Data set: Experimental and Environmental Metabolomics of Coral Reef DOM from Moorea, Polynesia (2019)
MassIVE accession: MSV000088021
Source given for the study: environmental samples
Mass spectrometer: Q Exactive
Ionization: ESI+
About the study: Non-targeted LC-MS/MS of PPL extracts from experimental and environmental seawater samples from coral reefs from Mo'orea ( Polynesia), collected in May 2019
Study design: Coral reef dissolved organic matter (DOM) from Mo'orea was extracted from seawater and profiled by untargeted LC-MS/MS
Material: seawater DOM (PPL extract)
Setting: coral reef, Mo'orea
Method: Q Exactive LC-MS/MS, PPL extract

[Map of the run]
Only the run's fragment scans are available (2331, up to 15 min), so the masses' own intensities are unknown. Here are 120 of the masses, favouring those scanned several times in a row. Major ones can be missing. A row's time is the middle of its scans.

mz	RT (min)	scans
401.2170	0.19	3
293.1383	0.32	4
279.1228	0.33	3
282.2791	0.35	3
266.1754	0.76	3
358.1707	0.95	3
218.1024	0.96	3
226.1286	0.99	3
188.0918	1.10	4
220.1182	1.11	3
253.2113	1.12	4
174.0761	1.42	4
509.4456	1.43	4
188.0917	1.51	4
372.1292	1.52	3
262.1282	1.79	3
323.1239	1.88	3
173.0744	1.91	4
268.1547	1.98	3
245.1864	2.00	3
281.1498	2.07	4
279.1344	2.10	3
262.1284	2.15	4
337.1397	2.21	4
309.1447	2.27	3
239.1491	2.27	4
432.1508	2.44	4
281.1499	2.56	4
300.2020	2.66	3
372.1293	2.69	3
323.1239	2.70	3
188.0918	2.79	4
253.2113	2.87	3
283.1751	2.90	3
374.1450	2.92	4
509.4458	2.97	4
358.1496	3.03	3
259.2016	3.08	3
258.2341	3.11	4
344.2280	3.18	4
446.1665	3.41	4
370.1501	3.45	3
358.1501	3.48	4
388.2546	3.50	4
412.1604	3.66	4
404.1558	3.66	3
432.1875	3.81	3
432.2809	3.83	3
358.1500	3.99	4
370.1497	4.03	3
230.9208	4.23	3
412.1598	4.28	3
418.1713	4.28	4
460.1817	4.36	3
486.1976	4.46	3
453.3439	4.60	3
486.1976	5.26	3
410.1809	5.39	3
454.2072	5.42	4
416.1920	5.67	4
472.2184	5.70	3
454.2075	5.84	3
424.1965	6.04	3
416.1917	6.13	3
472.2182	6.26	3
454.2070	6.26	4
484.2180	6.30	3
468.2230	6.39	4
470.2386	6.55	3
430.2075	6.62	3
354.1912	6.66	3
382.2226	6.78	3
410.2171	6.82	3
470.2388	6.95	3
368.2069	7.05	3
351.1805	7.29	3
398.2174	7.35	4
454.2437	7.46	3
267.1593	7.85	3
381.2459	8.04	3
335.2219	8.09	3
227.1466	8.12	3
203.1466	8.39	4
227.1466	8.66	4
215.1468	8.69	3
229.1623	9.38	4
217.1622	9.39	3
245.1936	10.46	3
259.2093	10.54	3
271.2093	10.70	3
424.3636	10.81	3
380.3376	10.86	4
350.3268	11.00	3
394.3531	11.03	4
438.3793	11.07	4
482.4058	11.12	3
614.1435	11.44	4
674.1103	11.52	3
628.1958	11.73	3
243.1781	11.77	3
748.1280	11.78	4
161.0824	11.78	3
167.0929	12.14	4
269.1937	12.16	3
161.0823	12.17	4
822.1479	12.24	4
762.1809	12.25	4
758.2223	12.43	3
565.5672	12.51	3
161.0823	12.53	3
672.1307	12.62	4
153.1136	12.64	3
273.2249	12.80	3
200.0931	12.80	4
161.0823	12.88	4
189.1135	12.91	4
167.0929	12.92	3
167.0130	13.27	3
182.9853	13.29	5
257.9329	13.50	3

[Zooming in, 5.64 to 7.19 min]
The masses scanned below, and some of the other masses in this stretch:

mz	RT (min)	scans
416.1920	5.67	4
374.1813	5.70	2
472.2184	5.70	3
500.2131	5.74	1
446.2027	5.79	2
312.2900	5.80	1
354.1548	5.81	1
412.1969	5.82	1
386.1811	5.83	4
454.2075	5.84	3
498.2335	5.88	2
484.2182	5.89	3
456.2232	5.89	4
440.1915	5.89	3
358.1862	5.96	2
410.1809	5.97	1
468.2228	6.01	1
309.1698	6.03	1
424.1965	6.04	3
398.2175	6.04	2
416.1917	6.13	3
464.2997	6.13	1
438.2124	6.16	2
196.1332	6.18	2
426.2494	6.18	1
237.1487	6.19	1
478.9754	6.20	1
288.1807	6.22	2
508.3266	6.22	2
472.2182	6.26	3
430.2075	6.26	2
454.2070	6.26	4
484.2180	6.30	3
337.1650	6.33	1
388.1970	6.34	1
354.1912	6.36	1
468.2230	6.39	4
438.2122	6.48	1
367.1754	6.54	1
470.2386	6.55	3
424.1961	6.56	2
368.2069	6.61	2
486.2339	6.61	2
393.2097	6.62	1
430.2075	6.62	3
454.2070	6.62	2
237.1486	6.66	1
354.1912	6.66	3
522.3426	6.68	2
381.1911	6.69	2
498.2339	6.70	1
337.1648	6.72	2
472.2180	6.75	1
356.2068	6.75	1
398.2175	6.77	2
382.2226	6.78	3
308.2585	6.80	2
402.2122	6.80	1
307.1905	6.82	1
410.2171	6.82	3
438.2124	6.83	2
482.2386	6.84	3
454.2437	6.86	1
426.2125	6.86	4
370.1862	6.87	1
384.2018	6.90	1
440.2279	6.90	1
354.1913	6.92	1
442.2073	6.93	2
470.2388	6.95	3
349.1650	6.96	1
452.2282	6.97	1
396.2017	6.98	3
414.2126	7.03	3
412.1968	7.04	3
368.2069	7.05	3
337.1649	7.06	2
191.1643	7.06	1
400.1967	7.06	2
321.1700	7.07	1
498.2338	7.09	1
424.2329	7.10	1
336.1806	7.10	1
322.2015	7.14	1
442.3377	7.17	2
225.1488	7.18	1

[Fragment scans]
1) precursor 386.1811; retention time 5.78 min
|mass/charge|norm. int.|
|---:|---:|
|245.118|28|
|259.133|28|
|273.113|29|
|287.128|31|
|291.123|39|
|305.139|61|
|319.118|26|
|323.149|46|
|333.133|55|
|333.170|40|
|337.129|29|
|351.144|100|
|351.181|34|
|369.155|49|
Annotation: C18H28NO8+; most likely C18H24O8 as [M+NH4]+. No structure assigned. Confidence 0.99.
Peaks: m/z 245.118 C15H17O3+ | m/z 259.133 C16H19O3+ | m/z 273.113 C16H17O4+ | m/z 287.128 C17H19O4+ | m/z 291.123 C16H19O5+ | m/z 305.139 C17H21O5+ | m/z 319.118 C17H19O6+ | m/z 323.149 C17H23O6+ | m/z 333.133 C18H21O6+ | m/z 337.129 C17H21O7+ | m/z 351.144 C18H23O7+ | m/z 369.155 C18H25O8+

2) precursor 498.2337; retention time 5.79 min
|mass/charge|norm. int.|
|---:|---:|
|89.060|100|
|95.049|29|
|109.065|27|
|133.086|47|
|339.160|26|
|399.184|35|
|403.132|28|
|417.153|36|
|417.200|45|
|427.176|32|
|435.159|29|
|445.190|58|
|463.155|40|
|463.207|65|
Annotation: Composition C24H36NO10+; not identified further. Confidence 0.97.
Peaks: m/z 89.060 C4H9O2+ | m/z 95.049 C6H7O+ | m/z 109.065 C7H9O+ | m/z 133.086 C6H13O3+ | m/z 339.160 C21H23O4+ | m/z 417.200 C19H31NO9+• | m/z 427.176 C24H27O7+

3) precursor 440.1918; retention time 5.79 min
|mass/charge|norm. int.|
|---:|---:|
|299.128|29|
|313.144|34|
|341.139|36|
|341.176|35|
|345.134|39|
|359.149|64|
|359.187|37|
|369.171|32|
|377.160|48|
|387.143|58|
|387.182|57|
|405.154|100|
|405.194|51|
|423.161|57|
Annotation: C21H30NO9+; most likely C21H26O9 as [M+NH4]+. No structure assigned. Confidence 0.98.
Peaks: m/z 299.128 C18H19O4+ | m/z 313.144 C19H21O4+ | m/z 341.139 C20H21O5+ | m/z 345.134 C19H21O6+ | m/z 359.149 C20H23O6+ | m/z 377.160 C20H25O7+ | m/z 387.143 C21H23O7+ | m/z 405.154 C21H25O8+

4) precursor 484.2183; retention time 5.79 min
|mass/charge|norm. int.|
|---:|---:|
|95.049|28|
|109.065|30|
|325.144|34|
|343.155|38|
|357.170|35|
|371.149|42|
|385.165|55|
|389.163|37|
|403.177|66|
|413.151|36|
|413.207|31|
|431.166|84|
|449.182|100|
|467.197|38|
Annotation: Composition C23H34NO10+; not identified further. Confidence 0.95.
Peaks: m/z 95.049 C6H7O+ | m/z 109.065 C7H9O+ | m/z 325.144 C20H21O4+ | m/z 343.155 C20H23O5+ | m/z 357.170 C21H25O5+ | m/z 371.149 C21H23O6+ | m/z 385.165 C22H25O6+ | m/z 449.182 C23H29O9+

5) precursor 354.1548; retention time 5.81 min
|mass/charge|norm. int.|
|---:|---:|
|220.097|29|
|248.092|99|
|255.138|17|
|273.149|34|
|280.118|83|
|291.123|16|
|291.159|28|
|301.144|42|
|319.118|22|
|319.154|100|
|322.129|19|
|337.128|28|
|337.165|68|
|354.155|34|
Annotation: Composition C17H24NO7+; not identified further. Confidence 0.95.
Peaks: m/z 220.097 C12H14NO3+ | m/z 248.092 C13H14NO4+ | m/z 280.118 C14H18NO5+ | m/z 291.123 C16H19O5+ | m/z 319.118 C17H19O6+ | m/z 322.129 C16H20NO6+ | m/z 337.128 C17H21O7+ | m/z 354.155 C17H24NO7+ precursor

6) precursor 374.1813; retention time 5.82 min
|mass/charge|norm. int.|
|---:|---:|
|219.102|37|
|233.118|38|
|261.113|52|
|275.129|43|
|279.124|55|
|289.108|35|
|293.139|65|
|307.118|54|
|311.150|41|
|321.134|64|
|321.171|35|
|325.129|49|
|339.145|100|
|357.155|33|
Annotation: C17H28NO8+; most likely C17H24O8 as [M+NH4]+. No structure assigned. Confidence 0.97.
Peaks: m/z 233.118 C14H17O3+ | m/z 261.113 C15H17O4+ | m/z 275.129 C16H19O4+ | m/z 279.124 C15H19O5+ | m/z 289.108 C16H17O5+ | m/z 293.139 C16H21O5+ | m/z 307.118 C16H19O6+ | m/z 311.150 C16H23O6+ | m/z 321.134 C17H21O6+ | m/z 325.129 C16H21O7+ | m/z 339.145 C17H23O7+ | m/z 357.155 C17H25O8+

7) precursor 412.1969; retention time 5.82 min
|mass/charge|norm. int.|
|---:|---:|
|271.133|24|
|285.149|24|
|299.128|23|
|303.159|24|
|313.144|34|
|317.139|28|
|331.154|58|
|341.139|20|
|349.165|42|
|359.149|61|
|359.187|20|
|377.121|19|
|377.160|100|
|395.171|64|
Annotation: C20H30NO8+; most likely C20H26O8 as [M+NH4]+. No structure assigned. Confidence 0.99.
Peaks: m/z 271.133 C17H19O3+ | m/z 285.149 C18H21O3+ | m/z 299.128 C18H19O4+ | m/z 303.159 C18H23O4+ | m/z 313.144 C19H21O4+ | m/z 317.139 C18H21O5+ | m/z 331.154 C19H23O5+ | m/z 341.139 C20H21O5+ | m/z 349.165 C19H25O6+ | m/z 359.149 C20H23O6+ | m/z 377.160 C20H25O7+ | m/z 395.171 C20H27O8+

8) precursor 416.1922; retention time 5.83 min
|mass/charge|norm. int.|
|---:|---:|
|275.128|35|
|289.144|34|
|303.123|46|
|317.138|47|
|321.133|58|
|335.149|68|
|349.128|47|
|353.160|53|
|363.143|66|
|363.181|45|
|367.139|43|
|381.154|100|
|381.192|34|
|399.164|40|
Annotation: C19H30NO9+; most likely C19H26O9 as [M+NH4]+. No structure assigned. Confidence 0.94.
Peaks: m/z 275.128 C16H19O4+ | m/z 289.144 C17H21O4+ | m/z 303.123 C17H19O5+ | m/z 317.138 C18H21O5+ | m/z 321.133 C17H21O6+ | m/z 335.149 C18H23O6+ | m/z 349.128 C18H21O7+ | m/z 353.160 C18H25O7+ | m/z 363.143 C19H23O7+ | m/z 367.139 C18H23O8+ | m/z 381.154 C19H25O8+ | m/z 399.164 C19H27O9+

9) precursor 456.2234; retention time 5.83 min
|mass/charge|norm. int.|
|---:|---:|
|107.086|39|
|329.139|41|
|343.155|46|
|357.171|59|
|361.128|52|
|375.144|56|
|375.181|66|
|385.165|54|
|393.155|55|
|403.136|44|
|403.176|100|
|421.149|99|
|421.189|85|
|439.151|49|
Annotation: C22H34NO9+; most likely C22H30O9 as [M+NH4]+. No structure assigned. Confidence 0.95.
Peaks: m/z 107.086 C8H11+ | m/z 329.139 C19H21O5+ | m/z 343.155 C20H23O5+ | m/z 357.171 C21H25O5+ | m/z 361.128 C19H21O7+ | m/z 375.144 C20H23O7+ | m/z 375.181 C21H27O6+ | m/z 385.165 C22H25O6+ | m/z 393.155 C20H25O8+ | m/z 403.176 C22H27O7+

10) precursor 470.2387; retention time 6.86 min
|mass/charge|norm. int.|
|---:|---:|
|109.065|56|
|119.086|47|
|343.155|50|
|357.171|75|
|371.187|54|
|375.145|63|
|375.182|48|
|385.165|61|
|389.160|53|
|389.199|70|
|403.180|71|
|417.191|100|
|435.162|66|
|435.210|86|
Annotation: C23H36NO9+; most likely C23H32O9 as [M+NH4]+. No structure assigned. Confidence 0.91.
Peaks: m/z 109.065 C7H9O+ | m/z 119.086 C9H11+ | m/z 343.155 C20H23O5+ | m/z 357.171 C21H25O5+ | m/z 375.145 C20H23O7+ | m/z 385.165 C22H25O6+ | m/z 389.160 C21H25O7+ | m/z 417.191 C23H29O7+

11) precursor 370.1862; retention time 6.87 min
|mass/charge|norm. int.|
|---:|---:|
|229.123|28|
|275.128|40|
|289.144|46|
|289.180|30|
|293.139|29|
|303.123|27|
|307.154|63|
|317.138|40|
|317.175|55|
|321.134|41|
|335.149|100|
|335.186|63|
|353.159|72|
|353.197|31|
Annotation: Composition C18H28NO7+; not identified further. Confidence 1.00.
Peaks: m/z 229.123 C15H17O2+ | m/z 275.128 C16H19O4+ | m/z 289.144 C17H21O4+ | m/z 293.139 C16H21O5+ | m/z 303.123 C17H19O5+ | m/z 307.154 C17H23O5+ | m/z 317.138 C18H21O5+ | m/z 321.134 C17H21O6+ | m/z 335.149 C18H23O6+ | m/z 353.159 C18H25O7+

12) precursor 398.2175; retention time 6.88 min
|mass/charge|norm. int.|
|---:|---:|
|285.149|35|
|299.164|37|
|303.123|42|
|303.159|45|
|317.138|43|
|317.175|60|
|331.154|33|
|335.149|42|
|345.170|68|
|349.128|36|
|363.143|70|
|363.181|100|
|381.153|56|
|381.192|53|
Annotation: C20H32NO7+; most likely C20H28O7 as [M+NH4]+. No structure assigned. Confidence 0.99.
Peaks: m/z 285.149 C18H21O3+ | m/z 299.164 C19H23O3+ | m/z 303.123 C17H19O5+ | m/z 303.159 C18H23O4+ | m/z 317.138 C18H21O5+ | m/z 317.175 C19H25O4+ | m/z 331.154 C19H23O5+ | m/z 335.149 C18H23O6+ | m/z 345.170 C20H25O5+ | m/z 363.181 C20H27O6+ | m/z 381.192 C20H29O7+

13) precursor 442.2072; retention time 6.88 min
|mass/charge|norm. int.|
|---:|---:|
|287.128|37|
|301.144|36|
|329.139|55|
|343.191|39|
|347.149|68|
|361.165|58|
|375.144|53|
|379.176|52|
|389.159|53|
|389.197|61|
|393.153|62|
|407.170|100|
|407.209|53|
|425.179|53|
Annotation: C21H32NO9+; most likely C21H28O9 as [M+NH4]+. No structure assigned. Confidence 0.91.
Peaks: m/z 301.144 C18H21O4+ | m/z 329.139 C19H21O5+ | m/z 347.149 C19H23O6+ | m/z 361.165 C20H25O6+ | m/z 375.144 C20H23O7+ | m/z 379.176 C20H27O7+ | m/z 389.159 C21H25O7+ | m/z 407.170 C21H27O8+

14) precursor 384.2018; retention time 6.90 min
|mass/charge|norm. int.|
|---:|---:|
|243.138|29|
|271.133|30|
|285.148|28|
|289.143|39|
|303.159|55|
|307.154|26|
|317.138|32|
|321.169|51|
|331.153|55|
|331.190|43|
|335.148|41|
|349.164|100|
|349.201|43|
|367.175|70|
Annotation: C19H30NO7+; most likely C19H26O7 as [M+NH4]+. No structure assigned. Confidence 0.98.
Peaks: m/z 243.138 C16H19O2+ | m/z 271.133 C17H19O3+ | m/z 285.148 C18H21O3+ | m/z 289.143 C17H21O4+ | m/z 303.159 C18H23O4+ | m/z 307.154 C17H23O5+ | m/z 317.138 C18H21O5+ | m/z 321.169 C18H25O5+ | m/z 331.153 C19H23O5+ | m/z 335.148 C18H23O6+ | m/z 349.164 C19H25O6+ | m/z 367.175 C19H27O7+

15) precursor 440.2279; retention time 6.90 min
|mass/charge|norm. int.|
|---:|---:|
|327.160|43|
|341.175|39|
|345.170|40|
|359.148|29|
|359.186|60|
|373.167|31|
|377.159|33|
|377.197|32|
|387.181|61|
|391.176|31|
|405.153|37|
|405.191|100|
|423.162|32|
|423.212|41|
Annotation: C22H34NO8+; most likely C22H30O8 as [M+NH4]+. No structure assigned. Confidence 0.98.
Peaks: m/z 327.160 C20H23O4+ | m/z 341.175 C21H25O4+ | m/z 345.170 C20H25O5+ | m/z 359.148 C20H23O6+ | m/z 359.186 C21H27O5+ | m/z 377.159 C20H25O7+ | m/z 377.197 C21H29O6+ | m/z 387.181 C22H27O6+ | m/z 391.176 C21H27O7+ | m/z 405.191 C22H29O7+

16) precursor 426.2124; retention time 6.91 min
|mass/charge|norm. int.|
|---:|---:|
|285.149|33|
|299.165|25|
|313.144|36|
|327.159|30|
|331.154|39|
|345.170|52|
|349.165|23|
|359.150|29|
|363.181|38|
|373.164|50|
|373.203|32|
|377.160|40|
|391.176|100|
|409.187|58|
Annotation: C21H32NO8+; most likely C21H28O8 as [M+NH4]+. No structure assigned. Confidence 0.98.
Peaks: m/z 285.149 C18H21O3+ | m/z 299.165 C19H23O3+ | m/z 313.144 C19H21O4+ | m/z 327.159 C20H23O4+ | m/z 331.154 C19H23O5+ | m/z 345.170 C20H25O5+ | m/z 349.165 C19H25O6+ | m/z 359.150 C20H23O6+ | m/z 363.181 C20H27O6+ | m/z 373.164 C21H25O6+ | m/z 377.160 C20H25O7+ | m/z 391.176 C21H27O7+ | m/z 409.187 C21H29O8+

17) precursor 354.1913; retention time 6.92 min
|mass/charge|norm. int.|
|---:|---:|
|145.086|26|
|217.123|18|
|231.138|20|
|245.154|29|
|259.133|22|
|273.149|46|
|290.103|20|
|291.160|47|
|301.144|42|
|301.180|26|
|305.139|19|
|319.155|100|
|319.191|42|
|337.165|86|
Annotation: C18H28NO6+; most likely C18H24O6 as [M+NH4]+. No structure assigned. Confidence 0.96.
Peaks: m/z 145.086 C7H13O3+ | m/z 217.123 C14H17O2+ | m/z 231.138 C15H19O2+ | m/z 245.154 C16H21O2+ | m/z 259.133 C16H19O3+ | m/z 273.149 C17H21O3+ | m/z 291.160 C17H23O4+ | m/z 301.144 C18H21O4+ | m/z 305.139 C17H21O5+ | m/z 319.155 C18H23O5+ | m/z 337.165 C18H25O6+

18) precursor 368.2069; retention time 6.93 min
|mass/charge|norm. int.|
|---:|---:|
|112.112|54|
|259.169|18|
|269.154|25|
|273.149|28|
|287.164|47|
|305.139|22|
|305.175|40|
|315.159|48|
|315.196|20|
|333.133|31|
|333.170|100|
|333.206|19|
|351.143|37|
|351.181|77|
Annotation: Composition C19H30NO6+; not identified further. Confidence 1.00.
Peaks: m/z 259.169 C17H23O2+ | m/z 269.154 C18H21O2+ | m/z 273.149 C17H21O3+ | m/z 287.164 C18H23O3+ | m/z 305.139 C17H21O5+ | m/z 305.175 C18H25O4+ | m/z 315.159 C19H23O4+ | m/z 333.170 C19H25O5+ | m/z 351.181 C19H27O6+

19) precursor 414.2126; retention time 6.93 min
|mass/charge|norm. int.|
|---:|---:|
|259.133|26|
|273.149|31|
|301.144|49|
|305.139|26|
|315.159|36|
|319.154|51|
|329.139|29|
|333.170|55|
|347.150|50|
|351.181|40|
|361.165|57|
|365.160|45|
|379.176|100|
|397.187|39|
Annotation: C20H32NO8+; most likely C20H28O8 as [M+NH4]+. No structure assigned. Confidence 0.97.
Peaks: m/z 273.149 C17H21O3+ | m/z 301.144 C18H21O4+ | m/z 305.139 C17H21O5+ | m/z 315.159 C19H23O4+ | m/z 319.154 C18H23O5+ | m/z 329.139 C19H21O5+ | m/z 333.170 C19H25O5+ | m/z 347.150 C19H23O6+ | m/z 351.181 C19H27O6+ | m/z 361.165 C20H25O6+ | m/z 365.160 C19H25O7+ | m/z 379.176 C20H27O7+ | m/z 397.187 C20H29O8+

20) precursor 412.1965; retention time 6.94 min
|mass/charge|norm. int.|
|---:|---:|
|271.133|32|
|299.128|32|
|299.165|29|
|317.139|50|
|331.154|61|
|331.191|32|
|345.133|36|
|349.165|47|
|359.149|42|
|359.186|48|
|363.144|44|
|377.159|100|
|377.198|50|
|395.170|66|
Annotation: C20H30NO8+; most likely C20H26O8 as [M+NH4]+. No structure assigned. Confidence 0.96.
Peaks: m/z 271.133 C17H19O3+ | m/z 299.128 C18H19O4+ | m/z 299.165 C19H23O3+ | m/z 317.139 C18H21O5+ | m/z 331.154 C19H23O5+ | m/z 345.133 C19H21O6+ | m/z 349.165 C19H25O6+ | m/z 359.149 C20H23O6+ | m/z 363.144 C19H23O7+ | m/z 377.159 C20H25O7+ | m/z 395.170 C20H27O8+

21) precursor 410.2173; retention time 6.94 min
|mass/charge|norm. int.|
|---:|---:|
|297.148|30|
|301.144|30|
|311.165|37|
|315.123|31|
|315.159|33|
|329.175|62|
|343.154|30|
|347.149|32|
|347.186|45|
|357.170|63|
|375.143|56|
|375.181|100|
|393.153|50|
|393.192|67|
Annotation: C21H32NO7+; most likely C21H28O7 as [M+NH4]+. No structure assigned. Confidence 0.98.
Peaks: m/z 297.148 C19H21O3+ | m/z 301.144 C18H21O4+ | m/z 311.165 C20H23O3+ | m/z 315.123 C18H19O5+ | m/z 315.159 C19H23O4+ | m/z 329.175 C20H25O4+ | m/z 343.154 C20H23O5+ | m/z 347.149 C19H23O6+ | m/z 347.186 C20H27O5+ | m/z 357.170 C21H25O5+ | m/z 375.181 C21H27O6+ | m/z 393.192 C21H29O7+

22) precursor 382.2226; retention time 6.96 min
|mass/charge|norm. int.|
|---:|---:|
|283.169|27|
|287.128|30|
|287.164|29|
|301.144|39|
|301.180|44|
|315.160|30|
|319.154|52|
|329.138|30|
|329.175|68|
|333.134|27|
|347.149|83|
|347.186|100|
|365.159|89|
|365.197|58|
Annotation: C20H32NO6+; most likely C20H28O6 as [M+NH4]+. No structure assigned. Confidence 0.97.
Peaks: m/z 283.169 C19H23O2+ | m/z 287.128 C17H19O4+ | m/z 287.164 C18H23O3+ | m/z 301.144 C18H21O4+ | m/z 301.180 C19H25O3+ | m/z 315.160 C19H23O4+ | m/z 319.154 C18H23O5+ | m/z 329.175 C20H25O4+ | m/z 347.186 C20H27O5+ | m/z 365.197 C20H29O6+

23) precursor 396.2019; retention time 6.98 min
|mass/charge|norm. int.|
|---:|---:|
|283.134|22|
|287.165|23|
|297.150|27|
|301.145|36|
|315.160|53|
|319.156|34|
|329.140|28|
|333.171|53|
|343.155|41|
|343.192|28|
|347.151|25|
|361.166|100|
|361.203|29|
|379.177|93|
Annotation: C20H30NO7+; most likely C20H26O7 as [M+NH4]+. No structure assigned. Confidence 0.96.
Peaks: m/z 287.165 C18H23O3+ | m/z 315.160 C19H23O4+ | m/z 329.140 C19H21O5+ | m/z 343.155 C20H23O5+ | m/z 361.166 C20H25O6+ | m/z 379.177 C20H27O7+

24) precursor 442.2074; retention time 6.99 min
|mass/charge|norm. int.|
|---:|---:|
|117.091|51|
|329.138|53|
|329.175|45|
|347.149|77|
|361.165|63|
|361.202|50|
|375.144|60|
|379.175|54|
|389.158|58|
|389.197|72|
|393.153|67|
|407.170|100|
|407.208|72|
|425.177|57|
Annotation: C21H32NO9+; most likely C21H28O9 as [M+NH4]+. No structure assigned. Confidence 0.96.
Peaks: m/z 117.091 C6H13O2+ | m/z 329.138 C19H21O5+ | m/z 329.175 C20H25O4+ | m/z 347.149 C19H23O6+ | m/z 361.165 C20H25O6+ | m/z 375.144 C20H23O7+ | m/z 379.175 C20H27O7+ | m/z 407.170 C21H27O8+

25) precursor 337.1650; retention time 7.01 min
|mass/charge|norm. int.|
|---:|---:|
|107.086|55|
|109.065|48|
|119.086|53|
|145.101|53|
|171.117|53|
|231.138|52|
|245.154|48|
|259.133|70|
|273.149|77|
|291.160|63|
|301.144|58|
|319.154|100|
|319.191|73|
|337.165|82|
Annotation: C18H25O6+; most likely C18H24O6 as [M+H]+. No structure assigned. Confidence 0.97.
Peaks: m/z 107.086 C8H11+ | m/z 109.065 C7H9O+ | m/z 119.086 C9H11+ | m/z 145.101 C11H13+ | m/z 171.117 C13H15+ | m/z 231.138 C15H19O2+ | m/z 245.154 C16H21O2+ | m/z 259.133 C16H19O3+ | m/z 273.149 C17H21O3+ | m/z 291.160 C17H23O4+ | m/z 301.144 C18H21O4+ | m/z 319.154 C18H23O5+ | m/z 337.165 C18H25O6+ precursor

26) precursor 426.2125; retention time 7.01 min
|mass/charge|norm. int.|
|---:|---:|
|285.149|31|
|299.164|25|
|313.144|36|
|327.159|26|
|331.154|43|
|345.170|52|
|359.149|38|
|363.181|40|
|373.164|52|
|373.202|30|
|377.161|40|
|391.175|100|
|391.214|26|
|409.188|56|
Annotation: C21H32NO8+; most likely C21H28O8 as [M+NH4]+. No structure assigned. Confidence 0.98.
Peaks: m/z 285.149 C18H21O3+ | m/z 299.164 C19H23O3+ | m/z 313.144 C19H21O4+ | m/z 327.159 C20H23O4+ | m/z 331.154 C19H23O5+ | m/z 345.170 C20H25O5+ | m/z 359.149 C20H23O6+ | m/z 363.181 C20H27O6+ | m/z 373.164 C21H25O6+ | m/z 377.161 C20H25O7+ | m/z 391.175 C21H27O7+

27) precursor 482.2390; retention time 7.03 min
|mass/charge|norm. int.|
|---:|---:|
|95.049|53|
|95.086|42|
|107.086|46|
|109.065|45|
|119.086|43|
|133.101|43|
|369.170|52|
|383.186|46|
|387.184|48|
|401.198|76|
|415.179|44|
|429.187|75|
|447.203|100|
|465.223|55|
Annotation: Composition C24H36NO9+; not identified further. Confidence 0.99.
Peaks: m/z 95.049 C6H7O+ | m/z 95.086 C7H11+ | m/z 107.086 C8H11+ | m/z 109.065 C7H9O+ | m/z 119.086 C9H11+ | m/z 133.101 C10H13+ | m/z 369.170 C22H25O5+ | m/z 383.186 C23H27O5+ | m/z 447.203 C24H31O8+

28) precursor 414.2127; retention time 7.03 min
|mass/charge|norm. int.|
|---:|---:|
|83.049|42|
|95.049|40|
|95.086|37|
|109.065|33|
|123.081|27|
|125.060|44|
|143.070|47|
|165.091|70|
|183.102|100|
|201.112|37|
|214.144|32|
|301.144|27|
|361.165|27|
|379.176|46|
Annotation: Composition C20H32NO8+; not identified further. Confidence 1.00.
Peaks: m/z 83.049 C5H7O+ | m/z 95.049 C6H7O+ | m/z 95.086 C7H11+ | m/z 109.065 C7H9O+ | m/z 123.081 C8H11O+ | m/z 125.060 C7H9O2+ | m/z 143.070 C7H11O3+ | m/z 165.091 C10H13O2+ | m/z 183.102 C10H15O3+ | m/z 201.112 C10H17O4+ | m/z 214.144 C11H20NO3+ | m/z 301.144 C18H21O4+ | m/z 361.165 C20H25O6+ | m/z 379.176 C20H27O7+

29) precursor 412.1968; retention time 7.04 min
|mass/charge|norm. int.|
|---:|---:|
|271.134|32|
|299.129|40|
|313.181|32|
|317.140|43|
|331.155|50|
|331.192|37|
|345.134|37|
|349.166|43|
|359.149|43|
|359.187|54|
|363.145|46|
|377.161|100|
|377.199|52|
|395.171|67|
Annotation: C20H30NO8+; most likely C20H26O8 as [M+NH4]+. No structure assigned. Confidence 1.00.
Peaks: m/z 299.129 C18H19O4+ | m/z 317.140 C18H21O5+ | m/z 331.155 C19H23O5+ | m/z 345.134 C19H21O6+ | m/z 349.166 C19H25O6+ | m/z 359.149 C20H23O6+ | m/z 363.145 C19H23O7+ | m/z 377.161 C20H25O7+ | m/z 395.171 C20H27O8+

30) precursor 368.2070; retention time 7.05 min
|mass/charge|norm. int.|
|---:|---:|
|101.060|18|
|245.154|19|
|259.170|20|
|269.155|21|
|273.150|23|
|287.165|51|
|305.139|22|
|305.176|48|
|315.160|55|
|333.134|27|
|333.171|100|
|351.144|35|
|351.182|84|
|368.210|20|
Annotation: C19H30NO6+; most likely C19H26O6 as [M+NH4]+. No structure assigned. Confidence 0.99.
Peaks: m/z 101.060 C5H9O2+ | m/z 245.154 C16H21O2+ | m/z 259.170 C17H23O2+ | m/z 269.155 C18H21O2+ | m/z 273.150 C17H21O3+ | m/z 287.165 C18H23O3+ | m/z 305.139 C17H21O5+ | m/z 305.176 C18H25O4+ | m/z 315.160 C19H23O4+ | m/z 333.171 C19H25O5+ | m/z 351.182 C19H27O6+ | m/z 368.210 C19H30NO6+ precursor

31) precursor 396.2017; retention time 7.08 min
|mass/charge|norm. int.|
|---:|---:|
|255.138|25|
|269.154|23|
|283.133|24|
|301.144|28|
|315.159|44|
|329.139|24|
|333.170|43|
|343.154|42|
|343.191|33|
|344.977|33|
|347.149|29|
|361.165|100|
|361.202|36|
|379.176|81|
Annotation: C20H30NO7+; most likely C20H26O7 as [M+NH4]+. No structure assigned. Confidence 0.96.
Peaks: m/z 255.138 C17H19O2+ | m/z 269.154 C18H21O2+ | m/z 283.133 C18H19O3+ | m/z 301.144 C18H21O4+ | m/z 315.159 C19H23O4+ | m/z 329.139 C19H21O5+ | m/z 333.170 C19H25O5+ | m/z 343.154 C20H23O5+ | m/z 347.149 C19H23O6+ | m/z 361.165 C20H25O6+ | m/z 379.176 C20H27O7+

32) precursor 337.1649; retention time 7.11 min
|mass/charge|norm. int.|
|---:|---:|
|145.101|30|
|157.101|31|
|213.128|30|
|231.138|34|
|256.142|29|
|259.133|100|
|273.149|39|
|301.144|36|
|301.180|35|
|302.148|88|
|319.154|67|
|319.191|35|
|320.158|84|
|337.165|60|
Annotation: C18H25O6+; most likely C18H24O6 as [M+H]+. No structure assigned. Confidence 0.95.
Peaks: m/z 145.101 C11H13+ | m/z 157.101 C12H13+ | m/z 213.128 C15H17O+ | m/z 231.138 C15H19O2+ | m/z 259.133 C16H19O3+ | m/z 273.149 C17H21O3+ | m/z 301.144 C18H21O4+ | m/z 319.154 C18H23O5+ | m/z 337.165 C18H25O6+ precursor

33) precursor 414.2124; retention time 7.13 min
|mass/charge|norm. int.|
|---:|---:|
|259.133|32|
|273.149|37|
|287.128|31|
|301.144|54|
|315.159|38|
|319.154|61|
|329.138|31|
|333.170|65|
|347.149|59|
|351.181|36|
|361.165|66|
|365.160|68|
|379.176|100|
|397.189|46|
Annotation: C20H32NO8+; most likely C20H28O8 as [M+NH4]+. No structure assigned. Confidence 0.98.
Peaks: m/z 273.149 C17H21O3+ | m/z 287.128 C17H19O4+ | m/z 301.144 C18H21O4+ | m/z 315.159 C19H23O4+ | m/z 319.154 C18H23O5+ | m/z 329.138 C19H21O5+ | m/z 333.170 C19H25O5+ | m/z 347.149 C19H23O6+ | m/z 351.181 C19H27O6+ | m/z 361.165 C20H25O6+ | m/z 365.160 C19H25O7+ | m/z 379.176 C20H27O7+

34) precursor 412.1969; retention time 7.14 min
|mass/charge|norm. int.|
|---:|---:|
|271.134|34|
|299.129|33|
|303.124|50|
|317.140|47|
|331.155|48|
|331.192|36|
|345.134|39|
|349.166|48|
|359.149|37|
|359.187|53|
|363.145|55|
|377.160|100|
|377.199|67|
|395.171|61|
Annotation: C20H30NO8+; most likely C20H26O8 as [M+NH4]+. No structure assigned. Confidence 0.99.
Peaks: m/z 299.129 C18H19O4+ | m/z 303.124 C17H19O5+ | m/z 317.140 C18H21O5+ | m/z 331.155 C19H23O5+ | m/z 345.134 C19H21O6+ | m/z 349.166 C19H25O6+ | m/z 359.149 C20H23O6+ | m/z 363.145 C19H23O7+ | m/z 377.160 C20H25O7+ | m/z 395.171 C20H27O8+

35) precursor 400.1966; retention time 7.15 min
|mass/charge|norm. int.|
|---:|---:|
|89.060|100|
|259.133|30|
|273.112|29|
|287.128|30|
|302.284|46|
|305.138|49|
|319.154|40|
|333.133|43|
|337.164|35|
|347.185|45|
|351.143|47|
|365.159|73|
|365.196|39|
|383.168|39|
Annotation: C19H30NO8+; most likely C19H26O8 as [M+NH4]+. No structure assigned. Confidence 0.93.
Peaks: m/z 89.060 C4H9O2+ | m/z 259.133 C16H19O3+ | m/z 273.112 C16H17O4+ | m/z 287.128 C17H19O4+ | m/z 305.138 C17H21O5+ | m/z 319.154 C18H23O5+ | m/z 333.133 C18H21O6+ | m/z 337.164 C18H25O6+ | m/z 351.143 C18H23O7+ | m/z 365.159 C19H25O7+

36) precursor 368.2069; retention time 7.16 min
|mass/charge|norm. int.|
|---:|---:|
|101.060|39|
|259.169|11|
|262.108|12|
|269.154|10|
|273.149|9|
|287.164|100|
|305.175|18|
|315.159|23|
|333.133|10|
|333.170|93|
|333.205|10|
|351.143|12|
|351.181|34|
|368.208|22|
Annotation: C19H30NO6+; most likely C19H26O6 as [M+NH4]+. No structure assigned. Confidence 0.96.
Peaks: m/z 101.060 C5H9O2+ | m/z 259.169 C17H23O2+ | m/z 269.154 C18H21O2+ | m/z 273.149 C17H21O3+ | m/z 287.164 C18H23O3+ | m/z 305.175 C18H25O4+ | m/z 315.159 C19H23O4+ | m/z 333.170 C19H25O5+ | m/z 351.181 C19H27O6+ | m/z 368.208 C19H30NO6+ precursor

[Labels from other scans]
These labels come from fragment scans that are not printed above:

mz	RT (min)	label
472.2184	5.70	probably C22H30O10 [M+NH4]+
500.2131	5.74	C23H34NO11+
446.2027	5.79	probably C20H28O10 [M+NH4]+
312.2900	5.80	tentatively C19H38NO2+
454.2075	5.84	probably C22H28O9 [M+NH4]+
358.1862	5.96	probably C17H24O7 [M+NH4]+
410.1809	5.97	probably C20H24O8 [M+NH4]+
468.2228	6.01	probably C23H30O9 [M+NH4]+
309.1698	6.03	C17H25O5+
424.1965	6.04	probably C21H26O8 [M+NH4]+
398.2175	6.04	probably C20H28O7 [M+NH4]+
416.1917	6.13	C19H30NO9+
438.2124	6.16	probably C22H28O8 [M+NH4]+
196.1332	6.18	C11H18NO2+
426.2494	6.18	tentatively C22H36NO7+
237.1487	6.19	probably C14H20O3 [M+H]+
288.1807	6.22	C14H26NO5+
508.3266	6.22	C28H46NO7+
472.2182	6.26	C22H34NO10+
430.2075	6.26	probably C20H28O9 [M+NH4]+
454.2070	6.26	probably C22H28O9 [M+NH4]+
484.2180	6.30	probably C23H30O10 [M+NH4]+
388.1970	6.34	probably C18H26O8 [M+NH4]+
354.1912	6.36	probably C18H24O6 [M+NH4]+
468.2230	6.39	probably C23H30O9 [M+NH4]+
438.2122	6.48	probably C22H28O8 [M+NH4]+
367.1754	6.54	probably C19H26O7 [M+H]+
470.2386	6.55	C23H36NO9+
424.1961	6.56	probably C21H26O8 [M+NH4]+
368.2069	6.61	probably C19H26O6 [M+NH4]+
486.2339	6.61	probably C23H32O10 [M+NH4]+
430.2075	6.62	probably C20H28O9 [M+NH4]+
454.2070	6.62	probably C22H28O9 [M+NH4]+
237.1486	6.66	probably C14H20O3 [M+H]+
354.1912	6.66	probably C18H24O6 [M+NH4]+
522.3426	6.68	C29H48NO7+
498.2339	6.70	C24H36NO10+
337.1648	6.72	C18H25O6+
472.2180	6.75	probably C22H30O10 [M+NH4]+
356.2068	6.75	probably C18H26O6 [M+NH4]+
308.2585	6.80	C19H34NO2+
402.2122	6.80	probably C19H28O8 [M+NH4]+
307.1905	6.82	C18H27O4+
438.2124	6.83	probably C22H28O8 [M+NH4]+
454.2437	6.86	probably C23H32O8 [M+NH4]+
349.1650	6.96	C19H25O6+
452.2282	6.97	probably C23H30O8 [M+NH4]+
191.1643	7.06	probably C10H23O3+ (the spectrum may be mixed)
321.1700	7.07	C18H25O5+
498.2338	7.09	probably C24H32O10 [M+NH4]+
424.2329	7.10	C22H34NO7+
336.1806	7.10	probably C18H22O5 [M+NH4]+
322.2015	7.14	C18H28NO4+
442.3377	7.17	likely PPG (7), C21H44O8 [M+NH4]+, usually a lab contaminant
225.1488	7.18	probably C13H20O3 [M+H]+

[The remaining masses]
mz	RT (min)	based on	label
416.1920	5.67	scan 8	probably C19H26O9 [M+NH4]+
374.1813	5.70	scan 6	probably C17H24O8 [M+NH4]+
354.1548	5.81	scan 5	C17H24NO7+
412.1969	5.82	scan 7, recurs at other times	probably C20H26O8 [M+NH4]+ (perhaps background, or a peak's tail)
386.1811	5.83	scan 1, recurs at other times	probably C18H24O8 [M+NH4]+ (perhaps background, or a peak's tail)
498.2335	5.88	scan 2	C24H36NO10+
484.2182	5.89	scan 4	C23H34NO10+
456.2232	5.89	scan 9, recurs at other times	probably C22H30O9 [M+NH4]+ (perhaps background, or a peak's tail)
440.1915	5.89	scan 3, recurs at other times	probably C21H26O9 [M+NH4]+ (perhaps background, or a peak's tail)
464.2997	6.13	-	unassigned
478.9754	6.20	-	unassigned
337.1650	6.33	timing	probably [M+H]+ of the molecule that gives 354.1912 (C18H24O6)
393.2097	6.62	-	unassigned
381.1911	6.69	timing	probably [M+H]+ of the molecule that gives 398.2175 (C20H28O7)
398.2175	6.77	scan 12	probably C20H28O7 [M+NH4]+
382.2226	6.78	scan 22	probably C20H28O6 [M+NH4]+
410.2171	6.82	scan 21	probably C21H28O7 [M+NH4]+
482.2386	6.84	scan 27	C24H36NO9+
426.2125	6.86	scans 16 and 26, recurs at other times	probably C21H28O8 [M+NH4]+ (perhaps background, or a peak's tail)
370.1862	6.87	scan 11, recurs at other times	C18H28NO7+ (perhaps background, or a peak's tail)
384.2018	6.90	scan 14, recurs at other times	probably C19H26O7 [M+NH4]+ (perhaps background, or a peak's tail)
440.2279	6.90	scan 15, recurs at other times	probably C22H30O8 [M+NH4]+ (perhaps background, or a peak's tail)
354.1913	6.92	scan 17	probably C18H24O6 [M+NH4]+
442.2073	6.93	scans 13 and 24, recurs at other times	probably C21H28O9 [M+NH4]+ (perhaps background, or a peak's tail)
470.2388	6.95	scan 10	probably C23H32O9 [M+NH4]+
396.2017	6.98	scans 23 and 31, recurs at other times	probably C20H26O7 [M+NH4]+ (perhaps background, or a peak's tail)
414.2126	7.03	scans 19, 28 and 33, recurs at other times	probably C20H28O8 [M+NH4]+ (perhaps background, or a peak's tail)
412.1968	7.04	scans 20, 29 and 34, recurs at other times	probably C20H26O8 [M+NH4]+ (perhaps background, or a peak's tail)
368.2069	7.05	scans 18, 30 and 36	probably C19H26O6 [M+NH4]+
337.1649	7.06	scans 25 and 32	probably C18H24O6 [M+H]+
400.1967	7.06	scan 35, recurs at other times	probably C19H26O8 [M+NH4]+ (perhaps background, or a peak's tail)

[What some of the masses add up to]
- At 6.36 min, 2 masses probably come from one molecule, C18H24O6: 354.1912 [M+NH4]+ and 337.1650 [M+H]+.
- At 6.77 min, 2 masses probably come from one molecule, C20H28O7: 398.2175 [M+NH4]+ and 381.1911 [M+H]+.